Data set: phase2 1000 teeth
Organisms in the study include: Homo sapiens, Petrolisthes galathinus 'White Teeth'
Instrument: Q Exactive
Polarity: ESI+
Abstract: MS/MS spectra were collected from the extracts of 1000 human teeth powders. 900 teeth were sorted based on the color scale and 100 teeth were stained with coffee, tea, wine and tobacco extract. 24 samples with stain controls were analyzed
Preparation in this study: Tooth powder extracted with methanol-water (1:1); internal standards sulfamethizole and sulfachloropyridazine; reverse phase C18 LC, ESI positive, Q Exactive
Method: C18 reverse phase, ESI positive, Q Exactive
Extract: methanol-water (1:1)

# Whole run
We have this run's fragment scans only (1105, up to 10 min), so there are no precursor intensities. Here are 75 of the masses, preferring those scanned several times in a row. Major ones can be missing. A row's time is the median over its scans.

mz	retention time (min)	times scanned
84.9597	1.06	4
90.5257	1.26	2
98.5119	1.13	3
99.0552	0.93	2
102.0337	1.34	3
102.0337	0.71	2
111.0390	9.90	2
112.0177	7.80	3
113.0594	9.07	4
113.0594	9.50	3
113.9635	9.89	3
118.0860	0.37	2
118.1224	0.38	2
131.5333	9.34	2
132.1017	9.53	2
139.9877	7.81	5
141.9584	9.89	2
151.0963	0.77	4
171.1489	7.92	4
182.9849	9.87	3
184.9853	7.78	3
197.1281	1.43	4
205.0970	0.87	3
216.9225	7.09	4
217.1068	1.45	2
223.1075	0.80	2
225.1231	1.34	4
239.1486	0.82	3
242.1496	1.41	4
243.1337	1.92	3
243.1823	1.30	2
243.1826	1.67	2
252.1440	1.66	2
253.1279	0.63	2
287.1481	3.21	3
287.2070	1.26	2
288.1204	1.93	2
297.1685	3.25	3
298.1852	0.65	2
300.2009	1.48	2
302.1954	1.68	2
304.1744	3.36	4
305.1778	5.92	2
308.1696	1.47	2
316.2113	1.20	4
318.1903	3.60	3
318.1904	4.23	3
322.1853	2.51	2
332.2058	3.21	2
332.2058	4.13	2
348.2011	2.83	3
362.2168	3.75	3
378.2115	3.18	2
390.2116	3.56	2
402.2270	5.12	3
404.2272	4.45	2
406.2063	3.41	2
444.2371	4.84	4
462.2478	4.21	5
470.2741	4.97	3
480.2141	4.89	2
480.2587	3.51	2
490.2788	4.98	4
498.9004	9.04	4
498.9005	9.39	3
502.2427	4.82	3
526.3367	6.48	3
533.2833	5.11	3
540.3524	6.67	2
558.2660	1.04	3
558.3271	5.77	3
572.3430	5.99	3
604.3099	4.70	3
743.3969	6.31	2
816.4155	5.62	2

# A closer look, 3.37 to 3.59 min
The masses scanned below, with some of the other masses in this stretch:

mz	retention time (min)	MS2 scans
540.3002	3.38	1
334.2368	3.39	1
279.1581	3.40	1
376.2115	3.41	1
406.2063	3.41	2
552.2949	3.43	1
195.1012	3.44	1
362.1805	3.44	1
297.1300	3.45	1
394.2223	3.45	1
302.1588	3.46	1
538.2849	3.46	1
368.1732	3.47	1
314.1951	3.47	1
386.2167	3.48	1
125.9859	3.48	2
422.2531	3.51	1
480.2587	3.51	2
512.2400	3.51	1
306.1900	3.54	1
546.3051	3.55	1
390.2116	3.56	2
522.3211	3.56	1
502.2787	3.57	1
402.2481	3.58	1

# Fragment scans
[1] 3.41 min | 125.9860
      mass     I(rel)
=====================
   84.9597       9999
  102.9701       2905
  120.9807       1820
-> Reads as calcium adduct ion (CaC3H4NO2+). (p = 0.65)

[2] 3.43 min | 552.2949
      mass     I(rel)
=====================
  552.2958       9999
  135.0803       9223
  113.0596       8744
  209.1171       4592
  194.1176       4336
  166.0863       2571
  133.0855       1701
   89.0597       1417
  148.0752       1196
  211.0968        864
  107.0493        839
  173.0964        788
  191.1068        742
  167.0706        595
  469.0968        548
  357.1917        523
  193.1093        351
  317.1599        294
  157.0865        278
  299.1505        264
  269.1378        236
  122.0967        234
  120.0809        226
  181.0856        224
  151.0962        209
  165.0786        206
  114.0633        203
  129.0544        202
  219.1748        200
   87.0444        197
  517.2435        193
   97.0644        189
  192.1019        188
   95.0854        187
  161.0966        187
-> Tentative composition C32H42NO7+. (p = 0.61).
Assigned peaks: 552.2958 = C32H42NO7+ (precursor); 357.1917 = C18H29O7+; 211.0968 = C11H15O4+; 209.1171 = C12H17O3+; 194.1176 = C11H16NO2+; 191.1068 = C12H15O2+; 173.0964 = C12H13O+; 167.0706 = C9H11O3+; 166.0863 = C9H12NO2+; 148.0752 = C9H10NO+; 135.0803 = C9H11O+; 113.0596 = C6H9O2+; 107.0493 = C7H7O+
Possible structures for C32H41NO7 [M+H]+ (probability): CCN(CC)c1ccc(C(=O)OCC(O)COc2ccc(C(C)(C)c3ccc(OCC(O)CO)cc3)cc2)cc1 (in silico), p=0.12; something else, p=0.88

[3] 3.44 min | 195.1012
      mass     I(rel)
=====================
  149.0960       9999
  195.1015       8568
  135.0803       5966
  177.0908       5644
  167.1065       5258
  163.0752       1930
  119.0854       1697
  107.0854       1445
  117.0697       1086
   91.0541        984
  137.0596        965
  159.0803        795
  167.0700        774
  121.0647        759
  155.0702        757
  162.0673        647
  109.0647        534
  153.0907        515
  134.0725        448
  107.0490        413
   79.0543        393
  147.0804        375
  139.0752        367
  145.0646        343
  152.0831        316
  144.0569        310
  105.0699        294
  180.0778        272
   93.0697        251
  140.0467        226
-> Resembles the [M+H]+ spectrum of Terrecyclic Acid (C=C1C(=O)CC2C3CCC(C(=O)O)C12CC3(C)C, m/z 249.1485); the precursor differs by -C4H6. So [M+H]+ of C11H14O3. Treat the relationship as a lead only.
Assigned peaks: 195.1015 = C11H15O3+ (precursor); 177.0908 = C11H13O2+ loss of H2O; 167.1065 = C10H15O2+ loss of CO; 159.0803 = C11H11O+ loss of 2 H2O; 153.0907 = C9H13O2+ loss of C2H2O; 149.0960 = C10H13O+ loss of CH2O2; 147.0804 = C10H11O+ loss of CH4O2; 135.0803 = C9H11O+ loss of C2H4O2; 121.0647 = C8H9O+ loss of C3H6O2; 119.0854 = C9H11+ loss of C2H4O3; 117.0697 = C9H9+ loss of C2H6O3; 109.0647 = C7H9O+ loss of C4H6O2; 107.0854 = C8H11+ loss of C3H4O3; 107.0490 = C7H7O+ loss of C4H8O2; 105.0699 = C8H9+ loss of C3H6O3; 93.0697 = C7H9+; 91.0541 = C7H7+; 79.0543 = C6H7+

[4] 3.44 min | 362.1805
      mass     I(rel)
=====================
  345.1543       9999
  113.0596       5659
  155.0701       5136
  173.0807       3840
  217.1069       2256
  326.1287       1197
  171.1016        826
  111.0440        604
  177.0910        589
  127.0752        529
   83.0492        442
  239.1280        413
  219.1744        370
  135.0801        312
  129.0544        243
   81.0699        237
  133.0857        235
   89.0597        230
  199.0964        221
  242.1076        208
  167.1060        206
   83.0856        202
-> Tentatively 1,4,11,14-tetraoxacycloicosane-5,10,15,20-tetrone, O=C1CCCCC(=O)OCCOC(=O)CCCCC(=O)OCCO1 (C16H24O8, [M+NH4]+). (p = 0.51).
Assigned peaks: 345.1543 = C16H25O8+ loss of NH3; 239.1280 = C13H19O4+; 217.1069 = C10H17O5+; 177.0910 = C11H13O2+; 173.0807 = C8H13O4+; 171.1016 = C9H15O3+; 155.0701 = C8H11O3+; 127.0752 = C7H11O2+; 113.0596 = C6H9O2+; 111.0440 = C6H7O2+; 83.0492 = C5H7O+
Possible structures for C16H24O8 [M+NH4]+ (probability): 1,4,11,14-tetraoxacycloicosane-5,10,15,20-tetrone, O=C1CCCCC(=O)OCCOC(=O)CCCCC(=O)OCCO1, p=0.51; 1,6,11,16-tetraoxacycloicosane-2,5,12,15-tetrone, O=C1CCC(=O)OCCCCOC(=O)CCC(=O)OCCCCO1, p=0.03; something else, p=0.46

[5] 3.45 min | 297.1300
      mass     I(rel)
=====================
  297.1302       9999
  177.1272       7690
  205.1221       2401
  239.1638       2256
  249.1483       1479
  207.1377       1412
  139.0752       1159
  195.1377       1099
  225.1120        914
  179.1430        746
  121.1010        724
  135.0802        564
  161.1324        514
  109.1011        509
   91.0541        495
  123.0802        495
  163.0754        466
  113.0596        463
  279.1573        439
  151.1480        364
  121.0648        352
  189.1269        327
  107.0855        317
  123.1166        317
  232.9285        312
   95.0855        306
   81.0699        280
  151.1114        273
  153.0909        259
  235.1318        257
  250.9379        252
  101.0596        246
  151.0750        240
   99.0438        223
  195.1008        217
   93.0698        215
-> Tentative composition C13H22NaO6+. Another ion of the same compound would help confirm this. (p = 0.69).
Assigned peaks: 297.1302 = C13H22NaO6+ (precursor); 225.1120 = C12H17O4+; 205.1221 = C13H17O2+; 195.1377 = C12H19O2+; 179.1430 = C12H19O+; 177.1272 = C12H17O+; 163.0754 = C10H11O2+; 161.1324 = C12H17+; 151.1480 = C11H19+; 139.0752 = C8H11O2+; 135.0802 = C9H11O+; 123.1166 = C9H15+; 123.0802 = C8H11O+; 121.1010 = C9H13+; 121.0648 = C8H9O+; 113.0596 = C6H9O2+; 109.1011 = C8H13+; 107.0855 = C8H11+; 91.0541 = C7H7+

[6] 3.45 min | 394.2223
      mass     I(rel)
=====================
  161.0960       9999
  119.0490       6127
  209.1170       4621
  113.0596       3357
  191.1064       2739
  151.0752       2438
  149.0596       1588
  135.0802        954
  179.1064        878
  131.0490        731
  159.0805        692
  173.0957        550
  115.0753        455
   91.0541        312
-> Likely formula C21H28O6 ([M+NH4]+, ion C21H32NO6+). (p = 0.91).
Assigned peaks: 209.1170 = C12H17O3+; 191.1064 = C12H15O2+; 179.1064 = C11H15O2+; 173.0957 = C12H13O+; 161.0960 = C11H13O+; 159.0805 = C11H11O+; 151.0752 = C9H11O2+; 149.0596 = C9H9O2+; 135.0802 = C9H11O+; 131.0490 = C9H7O+; 119.0490 = C8H7O+; 115.0753 = C6H11O2+; 113.0596 = C6H9O2+

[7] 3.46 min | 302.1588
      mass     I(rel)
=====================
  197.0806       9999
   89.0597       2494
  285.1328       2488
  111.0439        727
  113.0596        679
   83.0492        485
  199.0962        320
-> Likely formula C14H20O6 ([M+NH4]+, ion C14H24NO6+). (p = 0.92).
Assigned peaks: 285.1328 = C14H21O6+ loss of NH3; 197.0806 = C10H13O4+; 113.0596 = C6H9O2+; 111.0439 = C6H7O2+; 89.0597 = C4H9O2+; 83.0492 = C5H7O+

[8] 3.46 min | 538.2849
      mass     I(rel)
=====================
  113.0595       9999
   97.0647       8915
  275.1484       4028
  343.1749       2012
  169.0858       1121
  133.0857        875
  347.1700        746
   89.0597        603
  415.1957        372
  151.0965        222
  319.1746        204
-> Likely formula C24H40O12 ([M+NH4]+, ion C24H44NO12+). (p = 0.86).
Assigned peaks: 347.1700 = C16H27O8+; 343.1749 = C17H27O7+; 275.1484 = C13H23O6+; 169.0858 = C9H13O3+; 133.0857 = C6H13O3+; 113.0595 = C6H9O2+; 97.0647 = C6H9O+; 89.0597 = C4H9O2+

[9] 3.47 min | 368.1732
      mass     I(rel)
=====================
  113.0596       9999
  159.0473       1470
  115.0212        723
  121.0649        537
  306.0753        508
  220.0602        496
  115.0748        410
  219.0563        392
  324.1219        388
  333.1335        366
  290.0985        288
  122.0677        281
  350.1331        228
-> By mass alone: 121.0649 C8H9O+, 113.0596 C6H9O2+. Formula candidates: C15H30NO7S+, score 0.22. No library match.

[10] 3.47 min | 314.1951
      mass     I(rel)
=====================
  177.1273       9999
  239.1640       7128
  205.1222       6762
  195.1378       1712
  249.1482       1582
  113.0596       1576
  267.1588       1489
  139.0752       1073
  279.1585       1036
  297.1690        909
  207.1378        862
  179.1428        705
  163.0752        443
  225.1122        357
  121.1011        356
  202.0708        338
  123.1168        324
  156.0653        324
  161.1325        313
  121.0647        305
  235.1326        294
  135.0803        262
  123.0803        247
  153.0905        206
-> Tentative composition C16H28NO5+. (p = 0.85).
Assigned peaks: 297.1690 = C16H25O5+ loss of NH3; 279.1585 = C16H23O4+ loss of H2O + NH3; 267.1588 = C15H23O4+ loss of CH5NO; 249.1482 = C15H21O3+; 239.1640 = C14H23O3+ loss of C2H5NO2; 207.1378 = C13H19O2+; 205.1222 = C13H17O2+; 195.1378 = C12H19O2+; 179.1428 = C12H19O+; 177.1273 = C12H17O+; 163.0752 = C10H11O2+; 139.0752 = C8H11O2+; 113.0596 = C6H9O2+

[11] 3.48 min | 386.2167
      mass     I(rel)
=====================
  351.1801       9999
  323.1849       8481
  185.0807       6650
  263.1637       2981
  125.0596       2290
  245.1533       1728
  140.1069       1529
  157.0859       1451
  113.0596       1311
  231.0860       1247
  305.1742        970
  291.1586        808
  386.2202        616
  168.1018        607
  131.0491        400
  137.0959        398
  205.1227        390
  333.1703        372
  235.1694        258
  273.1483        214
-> Likely formula C19H28O7 ([M+NH4]+, ion C19H32NO7+). (p = 0.99).
Assigned peaks: 386.2202 = C19H32NO7+ (precursor); 351.1801 = C19H27O6+ loss of H2O + NH3; 323.1849 = C18H27O5+ loss of CH5NO2; 305.1742 = C18H25O4+; 291.1586 = C17H23O4+; 263.1637 = C16H23O3+; 245.1533 = C16H21O2+; 231.0860 = C10H15O6+; 185.0807 = C9H13O4+; 168.1018 = C9H14NO2+; 157.0859 = C8H13O3+; 125.0596 = C7H9O2+; 113.0596 = C6H9O2+

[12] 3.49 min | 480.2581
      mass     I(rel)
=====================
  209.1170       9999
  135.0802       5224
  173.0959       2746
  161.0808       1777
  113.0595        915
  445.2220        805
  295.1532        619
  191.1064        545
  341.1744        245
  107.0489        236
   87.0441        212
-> Likely formula C25H34O8 ([M+NH4]+, ion C25H38NO8+). (p = 0.99). Class: Benzene and substituted derivatives.
Assigned peaks: 445.2220 = C25H33O7+ loss of H2O + NH3; 295.1532 = C16H23O5+; 209.1170 = C12H17O3+; 191.1064 = C12H15O2+; 173.0959 = C12H13O+; 161.0808 = C7H13O4+; 135.0802 = C9H11O+; 113.0595 = C6H9O2+

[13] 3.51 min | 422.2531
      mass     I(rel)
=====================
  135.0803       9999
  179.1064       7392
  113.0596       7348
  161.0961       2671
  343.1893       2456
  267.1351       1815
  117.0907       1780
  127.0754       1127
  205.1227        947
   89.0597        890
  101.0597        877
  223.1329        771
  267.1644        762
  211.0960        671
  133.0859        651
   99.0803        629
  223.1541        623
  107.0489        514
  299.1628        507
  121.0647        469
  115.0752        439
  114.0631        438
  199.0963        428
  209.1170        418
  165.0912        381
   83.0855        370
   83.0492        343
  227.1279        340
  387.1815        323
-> Likely formula C23H32O6 ([M+NH4]+, ion C23H36NO6+). (p = 0.95).
Assigned peaks: 343.1893 = C21H27O4+; 223.1541 = C10H23O5+; 223.1329 = C13H19O3+; 211.0960 = C11H15O4+; 209.1170 = C12H17O3+; 205.1227 = C13H17O2+; 199.0963 = C10H15O4+; 179.1064 = C11H15O2+; 161.0961 = C11H13O+; 135.0803 = C9H11O+; 127.0754 = C7H11O2+; 121.0647 = C8H9O+; 117.0907 = C6H13O2+; 115.0752 = C6H11O2+; 113.0596 = C6H9O2+; 107.0489 = C7H7O+; 101.0597 = C5H9O2+; 99.0803 = C6H11O+
Possible structures for C23H32O6 [M+NH4]+ (probability): CC(C)(c1ccc(OCCO)cc1)c1ccc(OCCOCCOCCO)cc1 (in silico), p=0.08; CC(C)(c1ccc(OCCOCCO)cc1)c1ccc(OCCOCCO)cc1, p=0.04; CC(O)OCCOc1ccc(C(C)(C)c2ccc(OCCOC(C)O)cc2)cc1, p=0.03; something else, p=0.85

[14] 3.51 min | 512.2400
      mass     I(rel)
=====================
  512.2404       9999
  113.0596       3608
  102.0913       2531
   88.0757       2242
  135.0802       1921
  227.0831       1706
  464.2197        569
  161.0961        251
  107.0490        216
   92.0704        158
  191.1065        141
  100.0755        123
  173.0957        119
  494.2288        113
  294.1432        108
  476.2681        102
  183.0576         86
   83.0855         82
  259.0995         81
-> Formula candidates: C25H39NO8P+, score 0.84. Top candidate: [M+H]+ of C25H38NO8P. If C25H39NO8P+: peaks explained: 464.2197 C24H35NO6P+, 227.0831 C11H16O3P+, 161.0961 C11H13O+, 135.0802 C9H11O+, 113.0596 C6H9O2+, 107.0490 C7H7O+, 102.0913 C5H12NO+, 92.0704 C3H10NO2+, 88.0757 C4H10NO+. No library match.

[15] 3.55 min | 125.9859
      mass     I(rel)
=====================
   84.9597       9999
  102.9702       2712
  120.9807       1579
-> Reads as calcium adduct ion (CaC3H4NO2+). (p = 0.65)

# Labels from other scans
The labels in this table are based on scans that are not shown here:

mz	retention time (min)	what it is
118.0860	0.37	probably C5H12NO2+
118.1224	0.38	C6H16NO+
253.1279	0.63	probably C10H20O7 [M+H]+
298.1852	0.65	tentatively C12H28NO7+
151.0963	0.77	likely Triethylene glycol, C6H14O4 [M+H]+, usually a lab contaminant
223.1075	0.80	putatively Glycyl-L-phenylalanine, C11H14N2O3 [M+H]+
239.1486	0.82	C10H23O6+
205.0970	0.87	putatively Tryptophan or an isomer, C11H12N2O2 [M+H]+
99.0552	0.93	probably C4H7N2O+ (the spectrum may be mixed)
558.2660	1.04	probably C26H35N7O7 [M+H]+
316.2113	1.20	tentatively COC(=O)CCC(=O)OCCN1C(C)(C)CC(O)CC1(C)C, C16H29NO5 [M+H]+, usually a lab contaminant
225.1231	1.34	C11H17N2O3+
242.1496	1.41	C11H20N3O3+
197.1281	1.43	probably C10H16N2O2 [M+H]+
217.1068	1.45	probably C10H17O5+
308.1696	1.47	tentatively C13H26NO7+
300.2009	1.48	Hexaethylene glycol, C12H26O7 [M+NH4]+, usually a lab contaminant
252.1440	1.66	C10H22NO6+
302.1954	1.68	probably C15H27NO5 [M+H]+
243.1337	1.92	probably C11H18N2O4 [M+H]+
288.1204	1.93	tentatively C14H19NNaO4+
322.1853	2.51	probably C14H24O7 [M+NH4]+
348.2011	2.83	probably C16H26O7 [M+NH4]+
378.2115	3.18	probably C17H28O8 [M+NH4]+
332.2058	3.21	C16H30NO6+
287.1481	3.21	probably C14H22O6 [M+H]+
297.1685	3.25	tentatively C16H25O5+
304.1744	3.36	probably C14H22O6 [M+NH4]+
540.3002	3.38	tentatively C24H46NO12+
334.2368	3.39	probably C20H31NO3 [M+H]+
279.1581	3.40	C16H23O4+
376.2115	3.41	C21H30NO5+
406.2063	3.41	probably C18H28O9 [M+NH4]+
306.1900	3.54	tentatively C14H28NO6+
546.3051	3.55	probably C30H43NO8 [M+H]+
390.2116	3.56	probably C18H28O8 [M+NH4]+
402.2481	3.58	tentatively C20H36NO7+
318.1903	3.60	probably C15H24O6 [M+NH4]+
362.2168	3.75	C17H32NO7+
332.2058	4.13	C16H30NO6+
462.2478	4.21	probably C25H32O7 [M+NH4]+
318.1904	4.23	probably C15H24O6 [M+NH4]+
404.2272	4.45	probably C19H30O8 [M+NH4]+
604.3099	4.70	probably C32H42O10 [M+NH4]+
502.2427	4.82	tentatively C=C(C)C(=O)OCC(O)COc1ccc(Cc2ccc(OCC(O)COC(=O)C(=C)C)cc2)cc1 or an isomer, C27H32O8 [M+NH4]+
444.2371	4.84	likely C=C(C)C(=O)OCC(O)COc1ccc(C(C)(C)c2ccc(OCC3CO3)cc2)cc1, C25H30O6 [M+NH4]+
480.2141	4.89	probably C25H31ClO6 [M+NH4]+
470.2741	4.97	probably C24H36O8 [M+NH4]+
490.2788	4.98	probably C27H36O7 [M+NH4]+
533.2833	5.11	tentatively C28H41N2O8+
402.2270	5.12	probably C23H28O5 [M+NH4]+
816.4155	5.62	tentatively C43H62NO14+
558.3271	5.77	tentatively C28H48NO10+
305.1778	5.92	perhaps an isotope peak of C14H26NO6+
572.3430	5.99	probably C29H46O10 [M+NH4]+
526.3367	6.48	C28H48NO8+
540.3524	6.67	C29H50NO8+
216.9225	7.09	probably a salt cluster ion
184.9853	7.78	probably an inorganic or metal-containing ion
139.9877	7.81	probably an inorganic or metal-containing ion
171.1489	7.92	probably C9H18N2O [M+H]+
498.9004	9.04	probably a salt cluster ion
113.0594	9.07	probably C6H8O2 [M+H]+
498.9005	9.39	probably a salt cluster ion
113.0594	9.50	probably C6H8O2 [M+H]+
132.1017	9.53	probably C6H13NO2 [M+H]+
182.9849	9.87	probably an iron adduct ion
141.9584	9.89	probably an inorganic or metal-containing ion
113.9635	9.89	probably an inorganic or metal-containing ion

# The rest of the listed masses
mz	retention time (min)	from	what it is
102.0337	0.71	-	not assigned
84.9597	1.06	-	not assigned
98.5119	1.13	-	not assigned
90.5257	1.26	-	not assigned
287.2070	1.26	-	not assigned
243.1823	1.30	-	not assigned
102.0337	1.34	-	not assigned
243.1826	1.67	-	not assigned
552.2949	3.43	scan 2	tentatively C32H42NO7+
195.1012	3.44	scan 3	probably C11H14O3 [M+H]+
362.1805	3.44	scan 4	tentatively 1,4,11,14-tetraoxacycloicosane-5,10,15,20-tetrone, C16H24O8 [M+NH4]+, usually a lab contaminant
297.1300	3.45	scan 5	tentatively C13H22NaO6+
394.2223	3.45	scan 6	probably C21H28O6 [M+NH4]+
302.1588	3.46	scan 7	probably C14H20O6 [M+NH4]+
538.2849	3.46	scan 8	probably C24H40O12 [M+NH4]+
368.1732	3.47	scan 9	not assigned
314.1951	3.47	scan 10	tentatively C16H28NO5+
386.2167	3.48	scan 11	probably C19H28O7 [M+NH4]+
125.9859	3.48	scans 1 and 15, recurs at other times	probably a calcium adduct ion (perhaps background, or a peak's tail)
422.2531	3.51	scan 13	probably C23H32O6 [M+NH4]+, in a PEG-type series, so probably a contaminant
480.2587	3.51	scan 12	probably C25H34O8 [M+NH4]+
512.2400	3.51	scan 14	not assigned
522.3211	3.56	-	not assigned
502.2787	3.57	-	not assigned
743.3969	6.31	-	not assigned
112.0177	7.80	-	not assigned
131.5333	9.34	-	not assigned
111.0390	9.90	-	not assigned